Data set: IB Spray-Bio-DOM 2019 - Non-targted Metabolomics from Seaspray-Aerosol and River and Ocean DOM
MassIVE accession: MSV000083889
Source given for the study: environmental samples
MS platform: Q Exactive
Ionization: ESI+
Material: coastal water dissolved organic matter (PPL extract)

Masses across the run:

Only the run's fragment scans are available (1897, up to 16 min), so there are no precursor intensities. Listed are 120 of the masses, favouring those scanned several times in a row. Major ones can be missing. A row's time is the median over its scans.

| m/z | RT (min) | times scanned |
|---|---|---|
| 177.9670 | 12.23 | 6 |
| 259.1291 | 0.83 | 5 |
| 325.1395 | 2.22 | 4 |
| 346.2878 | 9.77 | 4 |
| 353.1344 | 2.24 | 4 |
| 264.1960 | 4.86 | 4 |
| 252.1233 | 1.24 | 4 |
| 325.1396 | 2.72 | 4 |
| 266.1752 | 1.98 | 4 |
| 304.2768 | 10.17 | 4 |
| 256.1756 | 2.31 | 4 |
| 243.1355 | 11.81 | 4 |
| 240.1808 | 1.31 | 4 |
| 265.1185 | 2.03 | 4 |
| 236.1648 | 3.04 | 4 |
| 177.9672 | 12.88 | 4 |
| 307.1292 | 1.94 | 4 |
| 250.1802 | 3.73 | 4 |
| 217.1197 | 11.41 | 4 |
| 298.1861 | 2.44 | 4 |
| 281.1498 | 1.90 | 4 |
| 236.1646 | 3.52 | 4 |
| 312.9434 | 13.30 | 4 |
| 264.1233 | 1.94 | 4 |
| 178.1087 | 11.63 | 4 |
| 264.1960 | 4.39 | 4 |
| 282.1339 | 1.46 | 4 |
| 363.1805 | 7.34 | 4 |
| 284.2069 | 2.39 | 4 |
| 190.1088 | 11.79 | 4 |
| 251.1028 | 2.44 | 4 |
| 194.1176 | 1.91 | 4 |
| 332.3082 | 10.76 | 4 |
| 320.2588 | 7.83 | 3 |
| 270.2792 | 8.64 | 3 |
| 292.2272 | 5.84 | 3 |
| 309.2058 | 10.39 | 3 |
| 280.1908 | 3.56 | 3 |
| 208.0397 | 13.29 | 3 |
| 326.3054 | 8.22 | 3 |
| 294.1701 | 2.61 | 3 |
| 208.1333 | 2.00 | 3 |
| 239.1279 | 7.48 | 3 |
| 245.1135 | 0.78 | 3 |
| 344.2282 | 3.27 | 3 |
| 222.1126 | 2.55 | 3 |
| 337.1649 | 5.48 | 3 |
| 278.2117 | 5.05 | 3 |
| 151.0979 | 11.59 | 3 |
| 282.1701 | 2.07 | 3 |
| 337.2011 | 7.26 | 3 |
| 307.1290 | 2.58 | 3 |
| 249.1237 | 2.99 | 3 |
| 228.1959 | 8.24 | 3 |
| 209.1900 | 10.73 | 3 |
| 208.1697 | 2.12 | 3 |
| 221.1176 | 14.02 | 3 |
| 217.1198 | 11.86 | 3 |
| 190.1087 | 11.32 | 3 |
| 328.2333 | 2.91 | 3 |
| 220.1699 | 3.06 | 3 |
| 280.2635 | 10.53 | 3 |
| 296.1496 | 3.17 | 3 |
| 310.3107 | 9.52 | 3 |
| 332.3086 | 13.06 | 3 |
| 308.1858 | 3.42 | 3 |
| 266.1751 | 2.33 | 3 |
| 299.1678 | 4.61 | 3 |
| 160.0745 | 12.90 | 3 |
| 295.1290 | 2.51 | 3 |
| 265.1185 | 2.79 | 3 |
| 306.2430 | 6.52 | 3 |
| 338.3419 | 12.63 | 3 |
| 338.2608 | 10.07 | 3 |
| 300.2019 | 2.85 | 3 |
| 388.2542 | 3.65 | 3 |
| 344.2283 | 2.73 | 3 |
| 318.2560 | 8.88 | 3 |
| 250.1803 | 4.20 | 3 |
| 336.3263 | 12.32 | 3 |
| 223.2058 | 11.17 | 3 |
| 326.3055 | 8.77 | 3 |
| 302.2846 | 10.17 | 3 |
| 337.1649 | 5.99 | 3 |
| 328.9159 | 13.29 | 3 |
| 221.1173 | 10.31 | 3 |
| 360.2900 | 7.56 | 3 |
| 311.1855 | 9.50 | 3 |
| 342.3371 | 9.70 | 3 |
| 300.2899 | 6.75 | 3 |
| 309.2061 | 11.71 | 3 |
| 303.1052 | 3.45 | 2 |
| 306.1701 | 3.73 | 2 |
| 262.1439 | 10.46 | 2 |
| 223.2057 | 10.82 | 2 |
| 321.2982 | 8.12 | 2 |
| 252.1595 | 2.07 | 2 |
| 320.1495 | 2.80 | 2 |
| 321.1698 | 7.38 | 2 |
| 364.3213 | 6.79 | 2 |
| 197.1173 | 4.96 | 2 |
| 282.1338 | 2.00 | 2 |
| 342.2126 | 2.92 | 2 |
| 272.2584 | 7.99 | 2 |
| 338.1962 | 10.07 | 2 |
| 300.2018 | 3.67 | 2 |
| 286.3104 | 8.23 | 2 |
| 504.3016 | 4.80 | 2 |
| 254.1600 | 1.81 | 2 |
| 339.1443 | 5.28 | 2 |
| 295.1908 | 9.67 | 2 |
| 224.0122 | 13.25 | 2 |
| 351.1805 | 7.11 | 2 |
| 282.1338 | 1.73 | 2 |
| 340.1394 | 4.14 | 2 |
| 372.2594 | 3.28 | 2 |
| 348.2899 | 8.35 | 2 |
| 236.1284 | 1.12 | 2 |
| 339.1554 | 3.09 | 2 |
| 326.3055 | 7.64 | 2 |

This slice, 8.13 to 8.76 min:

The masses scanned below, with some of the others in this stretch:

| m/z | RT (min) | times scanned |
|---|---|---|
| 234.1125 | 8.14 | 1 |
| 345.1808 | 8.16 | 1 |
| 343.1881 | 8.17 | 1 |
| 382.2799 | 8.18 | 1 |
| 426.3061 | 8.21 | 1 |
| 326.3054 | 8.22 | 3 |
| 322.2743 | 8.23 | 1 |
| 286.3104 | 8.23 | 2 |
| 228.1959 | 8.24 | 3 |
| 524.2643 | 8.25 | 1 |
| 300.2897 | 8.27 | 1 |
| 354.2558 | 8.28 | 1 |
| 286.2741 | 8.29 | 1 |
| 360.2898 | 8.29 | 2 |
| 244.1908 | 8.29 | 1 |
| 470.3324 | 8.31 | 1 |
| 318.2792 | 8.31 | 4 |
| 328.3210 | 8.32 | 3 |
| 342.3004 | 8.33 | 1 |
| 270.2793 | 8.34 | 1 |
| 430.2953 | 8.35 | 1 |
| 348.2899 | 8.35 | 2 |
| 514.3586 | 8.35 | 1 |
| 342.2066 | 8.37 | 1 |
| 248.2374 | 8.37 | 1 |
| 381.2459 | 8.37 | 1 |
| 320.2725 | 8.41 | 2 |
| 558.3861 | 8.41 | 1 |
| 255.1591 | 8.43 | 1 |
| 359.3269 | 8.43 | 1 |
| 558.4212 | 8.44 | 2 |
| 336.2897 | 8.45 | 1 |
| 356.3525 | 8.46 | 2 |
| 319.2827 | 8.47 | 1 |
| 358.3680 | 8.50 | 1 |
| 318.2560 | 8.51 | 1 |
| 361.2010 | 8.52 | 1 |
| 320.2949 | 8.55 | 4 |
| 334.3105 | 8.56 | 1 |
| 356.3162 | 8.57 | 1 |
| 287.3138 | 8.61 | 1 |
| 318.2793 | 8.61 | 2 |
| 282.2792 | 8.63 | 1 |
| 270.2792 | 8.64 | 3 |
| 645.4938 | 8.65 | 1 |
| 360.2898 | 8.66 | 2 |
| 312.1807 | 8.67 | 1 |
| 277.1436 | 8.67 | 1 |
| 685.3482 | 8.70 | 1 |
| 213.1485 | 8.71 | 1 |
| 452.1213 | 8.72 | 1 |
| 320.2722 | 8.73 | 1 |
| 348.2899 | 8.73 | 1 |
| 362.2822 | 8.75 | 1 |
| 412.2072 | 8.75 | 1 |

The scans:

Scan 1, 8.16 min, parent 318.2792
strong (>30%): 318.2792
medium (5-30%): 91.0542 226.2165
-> C21H36NO+; most likely C21H36NO as [M]+. No structure assigned. (p = 0.88). Class: Benzene and substituted derivatives.
Peak formulas, by exact mass: 91.0542: C7H7+ | 226.2165: C14H28NO+ loss of C7H8 | 318.2792: C21H36NO+ precursor
Possible structures for C21H36NO [M]+ (probability): CC(=O)CCCCCCCCCC[N+](C)(C)Cc1ccccc1 (in silico), p=21% | not listed, p=79%

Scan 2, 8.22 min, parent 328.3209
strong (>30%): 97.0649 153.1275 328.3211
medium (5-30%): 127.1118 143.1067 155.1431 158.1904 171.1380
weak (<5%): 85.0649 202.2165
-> Ion formula C20H42NO2+; adduct and structure open. (p = 0.94).
Peak formulas, by exact mass: 85.0649: C5H9O+ | 97.0649: C6H9O+ | 127.1118: C8H15O+ | 143.1067: C8H15O2+ | 153.1275: C10H17O+ | 155.1431: C10H19O+ | 158.1904: C10H24N+ | 171.1380: C10H19O2+ | 202.2165: C12H28NO+ | 328.3211: C20H42NO2+ precursor

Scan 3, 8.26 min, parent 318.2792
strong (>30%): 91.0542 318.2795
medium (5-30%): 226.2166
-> C21H36NO+; most likely C21H36NO as [M]+. No structure assigned. (p = 0.92). Class: Benzene and substituted derivatives.
Peak formulas, by exact mass: 91.0542: C7H7+ | 226.2166: C14H28NO+ loss of C7H8 | 318.2795: C21H36NO+ precursor
Possible structures for C21H36NO [M]+ (probability): CC(=O)CCCCCCCCCC[N+](C)(C)Cc1ccccc1 (in silico), p=23% | not listed, p=77%

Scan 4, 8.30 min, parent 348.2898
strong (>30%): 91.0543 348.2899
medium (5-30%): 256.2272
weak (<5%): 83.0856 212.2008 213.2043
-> Ion formula C22H38NO2+; adduct and structure open. (p = 1.00).
Peak formulas, by exact mass: 83.0856: C6H11+ | 91.0543: C7H7+ | 212.2008: C13H26NO+ | 256.2272: C15H30NO2+ loss of C7H8 | 348.2899: C22H38NO2+ precursor

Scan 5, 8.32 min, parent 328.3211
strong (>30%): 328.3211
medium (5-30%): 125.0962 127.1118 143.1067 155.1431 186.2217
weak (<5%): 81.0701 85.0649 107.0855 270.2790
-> Ion formula C20H42NO2+; adduct and structure open. (p = 0.99).
Peak formulas, by exact mass: 81.0701: C6H9+ | 85.0649: C5H9O+ | 107.0855: C8H11+ | 125.0962: C8H13O+ | 127.1118: C8H15O+ | 143.1067: C8H15O2+ | 155.1431: C10H19O+ | 186.2217: C12H28N+ | 270.2790: C17H36NO+ loss of C3H6O | 328.3211: C20H42NO2+ precursor

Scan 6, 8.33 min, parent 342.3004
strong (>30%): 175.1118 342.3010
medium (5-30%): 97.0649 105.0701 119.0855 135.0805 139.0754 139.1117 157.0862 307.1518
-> Ion formula probably C20H40NO3+. (p = 0.58).
Peak formulas, by exact mass: 97.0649: C6H9O+ | 105.0701: C8H9+ | 119.0855: C9H11+ | 135.0805: C9H11O+ | 139.0754: C8H11O2+ | 139.1117: C9H15O+ | 157.0862: C8H13O3+ | 175.1118: C12H15O+ | 342.3010: C20H40NO3+ precursor

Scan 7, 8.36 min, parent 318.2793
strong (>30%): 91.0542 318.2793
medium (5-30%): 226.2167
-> C21H36NO+; most likely C21H36NO as [M]+. No structure assigned. (p = 0.92). Class: Benzene and substituted derivatives.
Peak formulas, by exact mass: 91.0542: C7H7+ | 226.2167: C14H28NO+ loss of C7H8 | 318.2793: C21H36NO+ precursor
Possible structures for C21H36NO [M]+ (probability): CC(=O)CCCCCCCCCC[N+](C)(C)Cc1ccccc1 (in silico), p=23% | not listed, p=77%

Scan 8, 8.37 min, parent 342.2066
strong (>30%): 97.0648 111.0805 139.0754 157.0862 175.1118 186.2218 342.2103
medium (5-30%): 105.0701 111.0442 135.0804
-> Ion formula C21H28NO3+; adduct and structure open. (p = 0.98).
Peak formulas, by exact mass: 97.0648: C6H9O+ | 105.0701: C8H9+ | 111.0442: C6H7O2+ | 111.0805: C7H11O+ | 135.0804: C9H11O+ | 139.0754: C8H11O2+ | 157.0862: C8H13O3+ | 175.1118: C12H15O+ | 342.2103: C21H28NO3+ precursor

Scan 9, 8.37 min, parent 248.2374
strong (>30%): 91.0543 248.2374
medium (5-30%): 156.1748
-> Tentatively Benzyl-dimethyl-octylammonium, CCCCCCCC[N+](C)(C)Cc1ccccc1 (C17H30N, [M]+). (p = 0.64). Class: Benzene and substituted derivatives.
Peak formulas, by exact mass: 91.0543: C7H7+ | 156.1748: C10H22N+ loss of C7H8 | 248.2374: C17H30N+ precursor
Possible structures for C17H30N [M]+ (probability): Benzyl-dimethyl-octylammonium, CCCCCCCC[N+](C)(C)Cc1ccccc1, p=64% | not listed, p=36%

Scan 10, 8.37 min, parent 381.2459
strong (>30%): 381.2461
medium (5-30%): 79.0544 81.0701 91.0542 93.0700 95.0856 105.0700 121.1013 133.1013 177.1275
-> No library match. Formula candidates: C22H37O3S+, score 0.56. Assuming C22H37O3S+: assigned ions: 177.1275 C12H17O+, 133.1013 C10H13+, 121.1013 C9H13+, 105.0700 C8H9+, 95.0856 C7H11+, 93.0700 C7H9+, 91.0542 C7H7+, 81.0701 C6H9+, 79.0544 C6H7+.

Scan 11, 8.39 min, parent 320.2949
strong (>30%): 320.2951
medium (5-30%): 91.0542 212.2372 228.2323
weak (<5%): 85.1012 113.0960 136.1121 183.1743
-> Ion formula C21H38NO+; adduct and structure open. (p = 1.00). Class: Benzene and substituted derivatives.
Peak formulas, by exact mass: 85.1012: C6H13+ | 91.0542: C7H7+ | 113.0960: C7H13O+ | 136.1121: C9H14N+ | 183.1743: C12H23O+ | 212.2372: C14H30N+ | 228.2323: C14H30NO+ loss of C7H8 | 320.2951: C21H38NO+ precursor

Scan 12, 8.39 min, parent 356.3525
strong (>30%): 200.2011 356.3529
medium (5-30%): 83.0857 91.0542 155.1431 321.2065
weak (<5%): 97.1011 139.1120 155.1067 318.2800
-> Ion formula probably C22H46NO2+. (p = 0.82).
Peak formulas, by exact mass: 83.0857: C6H11+ | 91.0542: C7H7+ | 97.1011: C7H13+ | 139.1120: C9H15O+ | 155.1067: C9H15O2+ | 155.1431: C10H19O+ | 200.2011: C12H26NO+ | 356.3529: C22H46NO2+ precursor

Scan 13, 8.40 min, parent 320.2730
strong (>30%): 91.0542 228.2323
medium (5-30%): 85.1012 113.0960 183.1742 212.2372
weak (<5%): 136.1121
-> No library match. No formula scored well. Small ions: 113.0960 C7H13O+, 91.0542 C7H7+, 85.1012 C6H13+.

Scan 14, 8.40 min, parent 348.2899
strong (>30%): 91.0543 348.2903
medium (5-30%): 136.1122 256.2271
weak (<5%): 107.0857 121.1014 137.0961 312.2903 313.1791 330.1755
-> C22H38NO2+; most likely C22H38NO2 as [M]+. No structure assigned. (p = 0.92).
Peak formulas, by exact mass: 91.0543: C7H7+ | 107.0857: C8H11+ | 121.1014: C9H13+ | 136.1122: C9H14N+ | 137.0961: C9H13O+ | 256.2271: C15H30NO2+ loss of C7H8 | 348.2903: C22H38NO2+ precursor
Possible structures for C22H38NO2 [M]+ (probability): C[N+](C)(CCCCCCCCCCCCC(=O)O)Cc1ccccc1 (in silico), p=19% | not listed, p=81%

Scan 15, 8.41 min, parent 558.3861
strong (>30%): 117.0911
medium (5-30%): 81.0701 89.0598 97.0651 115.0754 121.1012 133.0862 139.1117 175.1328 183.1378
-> C26H56NO11+; most likely C26H52O11 as [M+NH4]+. No structure assigned. (p = 0.94).
Peak formulas, by exact mass: 81.0701: C6H9+ | 89.0598: C4H9O2+ | 97.0651: C6H9O+ | 115.0754: C6H11O2+ | 117.0911: C6H13O2+ | 121.1012: C9H13+ | 133.0862: C6H13O3+ | 139.1117: C9H15O+ | 175.1328: C9H19O3+ | 183.1378: C11H19O2+

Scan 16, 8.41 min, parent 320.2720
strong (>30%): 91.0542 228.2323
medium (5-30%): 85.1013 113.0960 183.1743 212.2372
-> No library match. No formula scored well. Small ions: 113.0960 C7H13O+, 91.0542 C7H7+, 85.1013 C6H13+.

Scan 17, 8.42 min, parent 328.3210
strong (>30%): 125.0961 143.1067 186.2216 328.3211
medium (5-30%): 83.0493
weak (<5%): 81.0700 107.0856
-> Ion formula C20H42NO2+; adduct and structure open. (p = 0.99).
Peak formulas, by exact mass: 81.0700: C6H9+ | 83.0493: C5H7O+ | 107.0856: C8H11+ | 125.0961: C8H13O+ | 143.1067: C8H15O2+ | 186.2216: C12H28N+ | 328.3211: C20H42NO2+ precursor

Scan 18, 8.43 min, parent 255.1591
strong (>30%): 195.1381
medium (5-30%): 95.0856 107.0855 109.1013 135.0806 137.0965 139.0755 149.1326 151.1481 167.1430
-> Ion formula C14H23O4+; adduct and structure open. (p = 0.99).
Peak formulas, by exact mass: 95.0856: C7H11+ | 107.0855: C8H11+ | 109.1013: C8H13+ | 135.0806: C9H11O+ | 137.0965: C9H13O+ | 139.0755: C8H11O2+ | 149.1326: C11H17+ | 151.1481: C11H19+ | 167.1430: C11H19O+ loss of C3H4O3 | 195.1381: C12H19O2+ loss of C2H4O2

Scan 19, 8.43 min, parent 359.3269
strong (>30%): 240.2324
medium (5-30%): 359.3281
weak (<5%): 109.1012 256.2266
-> [M]+ of C20H43N2O3; a weak lead is CCCCCCCCCCCC(=O)NCCC[N+](C)(C)CC(O)CO or something close to it. (p = 0.51). Class: Fatty Acyls.
Peak formulas, by exact mass: 109.1012: C8H13+ | 240.2324: C15H30NO+ | 256.2266: C15H30NO2+ | 359.3281: C20H43N2O3+ precursor

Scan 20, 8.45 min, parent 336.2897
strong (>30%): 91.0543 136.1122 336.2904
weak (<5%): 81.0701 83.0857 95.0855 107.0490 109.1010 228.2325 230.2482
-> Ion formula C21H38NO2+; adduct and structure open. (p = 0.99).
Peak formulas, by exact mass: 81.0701: C6H9+ | 83.0857: C6H11+ | 91.0543: C7H7+ | 95.0855: C7H11+ | 107.0490: C7H7O+ | 109.1010: C8H13+ | 136.1122: C9H14N+ | 228.2325: C14H30NO+ | 230.2482: C14H32NO+ | 336.2904: C21H38NO2+ precursor

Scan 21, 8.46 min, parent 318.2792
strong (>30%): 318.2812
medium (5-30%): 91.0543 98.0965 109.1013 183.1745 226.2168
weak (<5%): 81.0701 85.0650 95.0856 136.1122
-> Ion formula C21H36NO+; adduct and structure open. (p = 1.00). Class: Benzene and substituted derivatives.
Peak formulas, by exact mass: 81.0701: C6H9+ | 85.0650: C5H9O+ | 91.0543: C7H7+ | 95.0856: C7H11+ | 98.0965: C6H12N+ | 109.1013: C8H13+ | 136.1122: C9H14N+ | 183.1745: C12H23O+ | 226.2168: C14H28NO+ loss of C7H8 | 318.2812: C21H36NO+ precursor

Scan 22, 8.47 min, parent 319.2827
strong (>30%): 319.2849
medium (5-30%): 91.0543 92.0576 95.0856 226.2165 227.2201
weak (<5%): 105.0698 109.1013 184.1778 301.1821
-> C21H36NO+; most likely C21H36NO as [M]+. No structure assigned. (p = 0.81) Class: Benzene and substituted derivatives. The selected precursor is its M+1 isotope peak.

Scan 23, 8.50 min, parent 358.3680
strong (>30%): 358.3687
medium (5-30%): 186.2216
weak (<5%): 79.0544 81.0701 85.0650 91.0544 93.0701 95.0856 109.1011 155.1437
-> Ion formula probably C22H48NO2+. (p = 0.81).
Peak formulas, by exact mass: 79.0544: C6H7+ | 81.0701: C6H9+ | 85.0650: C5H9O+ | 93.0701: C7H9+ | 95.0856: C7H11+ | 109.1011: C8H13+ | 155.1437: C10H19O+ | 186.2216: C12H28N+ | 358.3687: C22H48NO2+ precursor

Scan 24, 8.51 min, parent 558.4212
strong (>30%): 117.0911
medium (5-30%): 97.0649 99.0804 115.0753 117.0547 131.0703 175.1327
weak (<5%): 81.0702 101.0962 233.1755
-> Tentatively PPG (9), CC(O)COC(C)COC(C)COC(C)COC(C)COC(C)COC(C)COC(C)COC(C)CO (C27H56O10, [M+NH4]+). (p = 0.65). Class: Organooxygen compounds.
Peak formulas, by exact mass: 81.0702: C6H9+ | 97.0649: C6H9O+ | 99.0804: C6H11O+ | 101.0962: C6H13O+ | 115.0753: C6H11O2+ | 117.0547: C5H9O3+ | 117.0911: C6H13O2+ | 131.0703: C6H11O3+ | 175.1327: C9H19O3+ | 233.1755: C12H25O4+
Possible structures for C27H56O10 [M+NH4]+ (probability): PPG (9), CC(O)COC(C)COC(C)COC(C)COC(C)COC(C)COC(C)COC(C)COC(C)CO, p=65% | not listed, p=35%

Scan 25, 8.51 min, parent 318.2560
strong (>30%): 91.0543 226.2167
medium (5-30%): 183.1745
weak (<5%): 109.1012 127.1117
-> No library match. Formula candidates: C18H37ClNO+, score 0.13. Small ions: 91.0543 C7H7+.

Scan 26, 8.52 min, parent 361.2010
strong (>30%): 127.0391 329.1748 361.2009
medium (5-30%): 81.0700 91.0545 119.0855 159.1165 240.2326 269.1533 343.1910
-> Ion formula C21H29O5+; adduct and structure open. (p = 1.00).
Peak formulas, by exact mass: 81.0700: C6H9+ | 91.0545: C7H7+ | 119.0855: C9H11+ | 127.0391: C6H7O3+ | 159.1165: C12H15+ | 269.1533: C18H21O2+ loss of C3H8O3 | 329.1748: C20H25O4+ loss of CH4O | 343.1910: C21H27O4+ loss of H2O | 361.2009: C21H29O5+ precursor

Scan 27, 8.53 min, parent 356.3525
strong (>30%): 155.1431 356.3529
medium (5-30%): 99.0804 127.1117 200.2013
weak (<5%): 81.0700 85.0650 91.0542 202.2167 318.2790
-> Ion formula probably C22H46NO2+. (p = 0.82).
Peak formulas, by exact mass: 81.0700: C6H9+ | 85.0650: C5H9O+ | 91.0542: C7H7+ | 99.0804: C6H11O+ | 127.1117: C8H15O+ | 155.1431: C10H19O+ | 200.2013: C12H26NO+ | 202.2167: C12H28NO+ | 356.3529: C22H46NO2+ precursor

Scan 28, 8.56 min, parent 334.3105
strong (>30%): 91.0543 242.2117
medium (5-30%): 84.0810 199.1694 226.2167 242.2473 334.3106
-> C22H40NO+; most likely C22H40NO as [M]+. No structure assigned. (p = 0.86). Class: Benzene and substituted derivatives.
Peak formulas, by exact mass: 84.0810: C5H10N+ | 91.0543: C7H7+ | 226.2167: C14H28NO+ | 242.2473: C15H32NO+ loss of C7H8 | 334.3106: C22H40NO+ precursor
Possible structures for C22H40NO [M]+ (probability): C[N+](C)(CCCCCCCCCCCCCO)Cc1ccccc1 (in silico), p=20% | not listed, p=80%

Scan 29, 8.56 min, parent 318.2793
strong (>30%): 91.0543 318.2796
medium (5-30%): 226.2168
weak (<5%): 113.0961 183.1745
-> Ion formula C21H36NO+; adduct and structure open. (p = 1.00). Class: Benzene and substituted derivatives.
Peak formulas, by exact mass: 91.0543: C7H7+ | 113.0961: C7H13O+ | 183.1745: C12H23O+ | 226.2168: C14H28NO+ loss of C7H8 | 318.2796: C21H36NO+ precursor

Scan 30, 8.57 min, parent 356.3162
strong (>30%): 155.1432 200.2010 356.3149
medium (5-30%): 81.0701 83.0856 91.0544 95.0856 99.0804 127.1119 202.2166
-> C21H42NO3+; most likely C21H41NO3 as [M+H]+. No structure assigned. (p = 0.83).
Peak formulas, by exact mass: 81.0701: C6H9+ | 83.0856: C6H11+ | 91.0544: C7H7+ | 95.0856: C7H11+ | 99.0804: C6H11O+ | 127.1119: C8H15O+ | 155.1432: C10H19O+ | 200.2010: C12H26NO+ | 202.2166: C12H28NO+ | 356.3149: C21H42NO3+ precursor

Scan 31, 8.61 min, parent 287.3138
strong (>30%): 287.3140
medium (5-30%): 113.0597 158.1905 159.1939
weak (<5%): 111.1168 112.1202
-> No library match. No formula scored well.

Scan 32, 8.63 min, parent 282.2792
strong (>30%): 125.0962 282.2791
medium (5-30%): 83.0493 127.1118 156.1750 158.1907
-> Ion formula C18H36NO+; adduct and structure open. (p = 0.96).
Peak formulas, by exact mass: 83.0493: C5H7O+ | 125.0962: C8H13O+ | 127.1118: C8H15O+ | 156.1750: C10H22N+ | 158.1907: C10H24N+ | 282.2791: C18H36NO+ precursor

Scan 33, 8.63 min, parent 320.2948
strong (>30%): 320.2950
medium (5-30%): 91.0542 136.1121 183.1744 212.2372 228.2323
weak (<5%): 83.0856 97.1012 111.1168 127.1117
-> C21H38NO+; most likely C21H38NO as [M]+. No structure assigned. (p = 0.71). Class: Benzene and substituted derivatives.
Peak formulas, by exact mass: 83.0856: C6H11+ | 91.0542: C7H7+ | 97.1012: C7H13+ | 111.1168: C8H15+ | 127.1117: C8H15O+ | 136.1121: C9H14N+ | 183.1744: C12H23O+ | 212.2372: C14H30N+ | 228.2323: C14H30NO+ loss of C7H8 | 320.2950: C21H38NO+ precursor

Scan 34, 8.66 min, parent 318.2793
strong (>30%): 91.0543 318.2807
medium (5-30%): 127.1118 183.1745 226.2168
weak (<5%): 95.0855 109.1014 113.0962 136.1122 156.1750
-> Ion formula C21H36NO+; adduct and structure open. (p = 1.00). Class: Benzene and substituted derivatives.
Peak formulas, by exact mass: 91.0543: C7H7+ | 95.0855: C7H11+ | 109.1014: C8H13+ | 113.0962: C7H13O+ | 127.1118: C8H15O+ | 136.1122: C9H14N+ | 156.1750: C10H22N+ | 183.1745: C12H23O+ | 226.2168: C14H28NO+ loss of C7H8 | 318.2807: C21H36NO+ precursor

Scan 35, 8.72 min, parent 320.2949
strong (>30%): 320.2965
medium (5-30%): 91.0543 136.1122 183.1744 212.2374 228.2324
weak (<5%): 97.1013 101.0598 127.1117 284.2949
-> C21H38NO+; most likely C21H38NO as [M]+. No structure assigned. (p = 0.70). Class: Benzene and substituted derivatives.
Peak formulas, by exact mass: 91.0543: C7H7+ | 97.1013: C7H13+ | 127.1117: C8H15O+ | 136.1122: C9H14N+ | 183.1744: C12H23O+ | 212.2374: C14H30N+ | 228.2324: C14H30NO+ loss of C7H8 | 320.2965: C21H38NO+ precursor

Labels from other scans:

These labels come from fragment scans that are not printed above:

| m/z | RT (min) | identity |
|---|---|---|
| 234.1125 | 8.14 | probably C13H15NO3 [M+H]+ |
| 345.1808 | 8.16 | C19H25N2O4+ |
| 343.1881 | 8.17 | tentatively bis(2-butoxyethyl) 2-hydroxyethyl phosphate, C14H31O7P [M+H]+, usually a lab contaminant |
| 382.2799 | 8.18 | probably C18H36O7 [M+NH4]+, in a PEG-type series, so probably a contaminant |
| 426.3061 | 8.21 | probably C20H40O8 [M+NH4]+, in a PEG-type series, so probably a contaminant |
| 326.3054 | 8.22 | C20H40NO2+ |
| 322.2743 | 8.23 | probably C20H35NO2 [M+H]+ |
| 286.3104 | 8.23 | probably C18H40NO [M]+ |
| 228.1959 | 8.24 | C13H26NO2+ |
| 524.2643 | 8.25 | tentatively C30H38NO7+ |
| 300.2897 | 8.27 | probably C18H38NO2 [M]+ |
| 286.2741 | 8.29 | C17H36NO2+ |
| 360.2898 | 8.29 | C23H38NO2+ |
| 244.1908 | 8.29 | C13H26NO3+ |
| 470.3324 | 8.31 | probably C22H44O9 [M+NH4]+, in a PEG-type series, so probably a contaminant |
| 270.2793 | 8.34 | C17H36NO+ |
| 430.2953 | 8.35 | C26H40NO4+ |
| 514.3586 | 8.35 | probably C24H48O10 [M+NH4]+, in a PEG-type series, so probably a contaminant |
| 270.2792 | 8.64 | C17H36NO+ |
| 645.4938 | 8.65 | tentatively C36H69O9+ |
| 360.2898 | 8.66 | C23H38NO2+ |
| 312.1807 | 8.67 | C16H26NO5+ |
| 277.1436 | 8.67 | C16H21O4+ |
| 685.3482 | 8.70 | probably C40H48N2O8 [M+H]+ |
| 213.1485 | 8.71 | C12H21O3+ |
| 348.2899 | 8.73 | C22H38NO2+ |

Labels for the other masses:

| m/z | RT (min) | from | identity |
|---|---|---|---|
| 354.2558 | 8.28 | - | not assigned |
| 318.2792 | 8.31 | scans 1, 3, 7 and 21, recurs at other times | probably C21H36NO [M]+ (perhaps background, or a peak's tail) |
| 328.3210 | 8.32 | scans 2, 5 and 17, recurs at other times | C20H42NO2+ (perhaps background, or a peak's tail) |
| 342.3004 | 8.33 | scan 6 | tentatively C20H40NO3+ |
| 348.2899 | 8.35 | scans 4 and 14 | probably C22H38NO2 [M]+ |
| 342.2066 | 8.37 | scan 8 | C21H28NO3+ |
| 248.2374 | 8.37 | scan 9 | tentatively Benzyl-dimethyl-octylammonium, C17H30N [M]+, usually a lab contaminant |
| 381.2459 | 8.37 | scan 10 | not assigned |
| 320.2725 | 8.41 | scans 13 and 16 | not assigned |
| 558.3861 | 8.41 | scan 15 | probably C26H52O11 [M+NH4]+, in a PEG-type series, so probably a contaminant |
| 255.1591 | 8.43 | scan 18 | C14H23O4+ |
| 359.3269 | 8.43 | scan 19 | tentatively CCCCCCCCCCCC(=O)NCCC[N+](C)(C)CC(O)CO or an isomer, C20H43N2O3 [M]+, usually a lab contaminant |
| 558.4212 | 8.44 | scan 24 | tentatively PPG (9), C27H56O10 [M+NH4]+, usually a lab contaminant |
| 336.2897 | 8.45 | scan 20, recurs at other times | C21H38NO2+ (perhaps background, or a peak's tail) |
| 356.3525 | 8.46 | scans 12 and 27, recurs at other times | tentatively C22H46NO2+ (perhaps background, or a peak's tail) |
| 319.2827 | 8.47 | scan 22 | perhaps an isotope peak of C21H36NO+ |
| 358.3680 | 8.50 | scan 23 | tentatively C22H48NO2+ |
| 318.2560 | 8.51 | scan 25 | not assigned |
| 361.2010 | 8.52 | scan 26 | C21H29O5+ |
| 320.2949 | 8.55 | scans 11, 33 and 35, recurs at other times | probably C21H38NO [M]+ (perhaps background, or a peak's tail) |
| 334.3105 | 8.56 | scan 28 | probably C22H40NO [M]+ |
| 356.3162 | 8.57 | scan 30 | probably C21H41NO3 [M+H]+ |
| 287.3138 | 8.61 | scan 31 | not assigned |
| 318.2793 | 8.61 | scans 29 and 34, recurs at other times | C21H36NO+ (perhaps background, or a peak's tail) |
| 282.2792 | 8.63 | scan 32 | C18H36NO+ |
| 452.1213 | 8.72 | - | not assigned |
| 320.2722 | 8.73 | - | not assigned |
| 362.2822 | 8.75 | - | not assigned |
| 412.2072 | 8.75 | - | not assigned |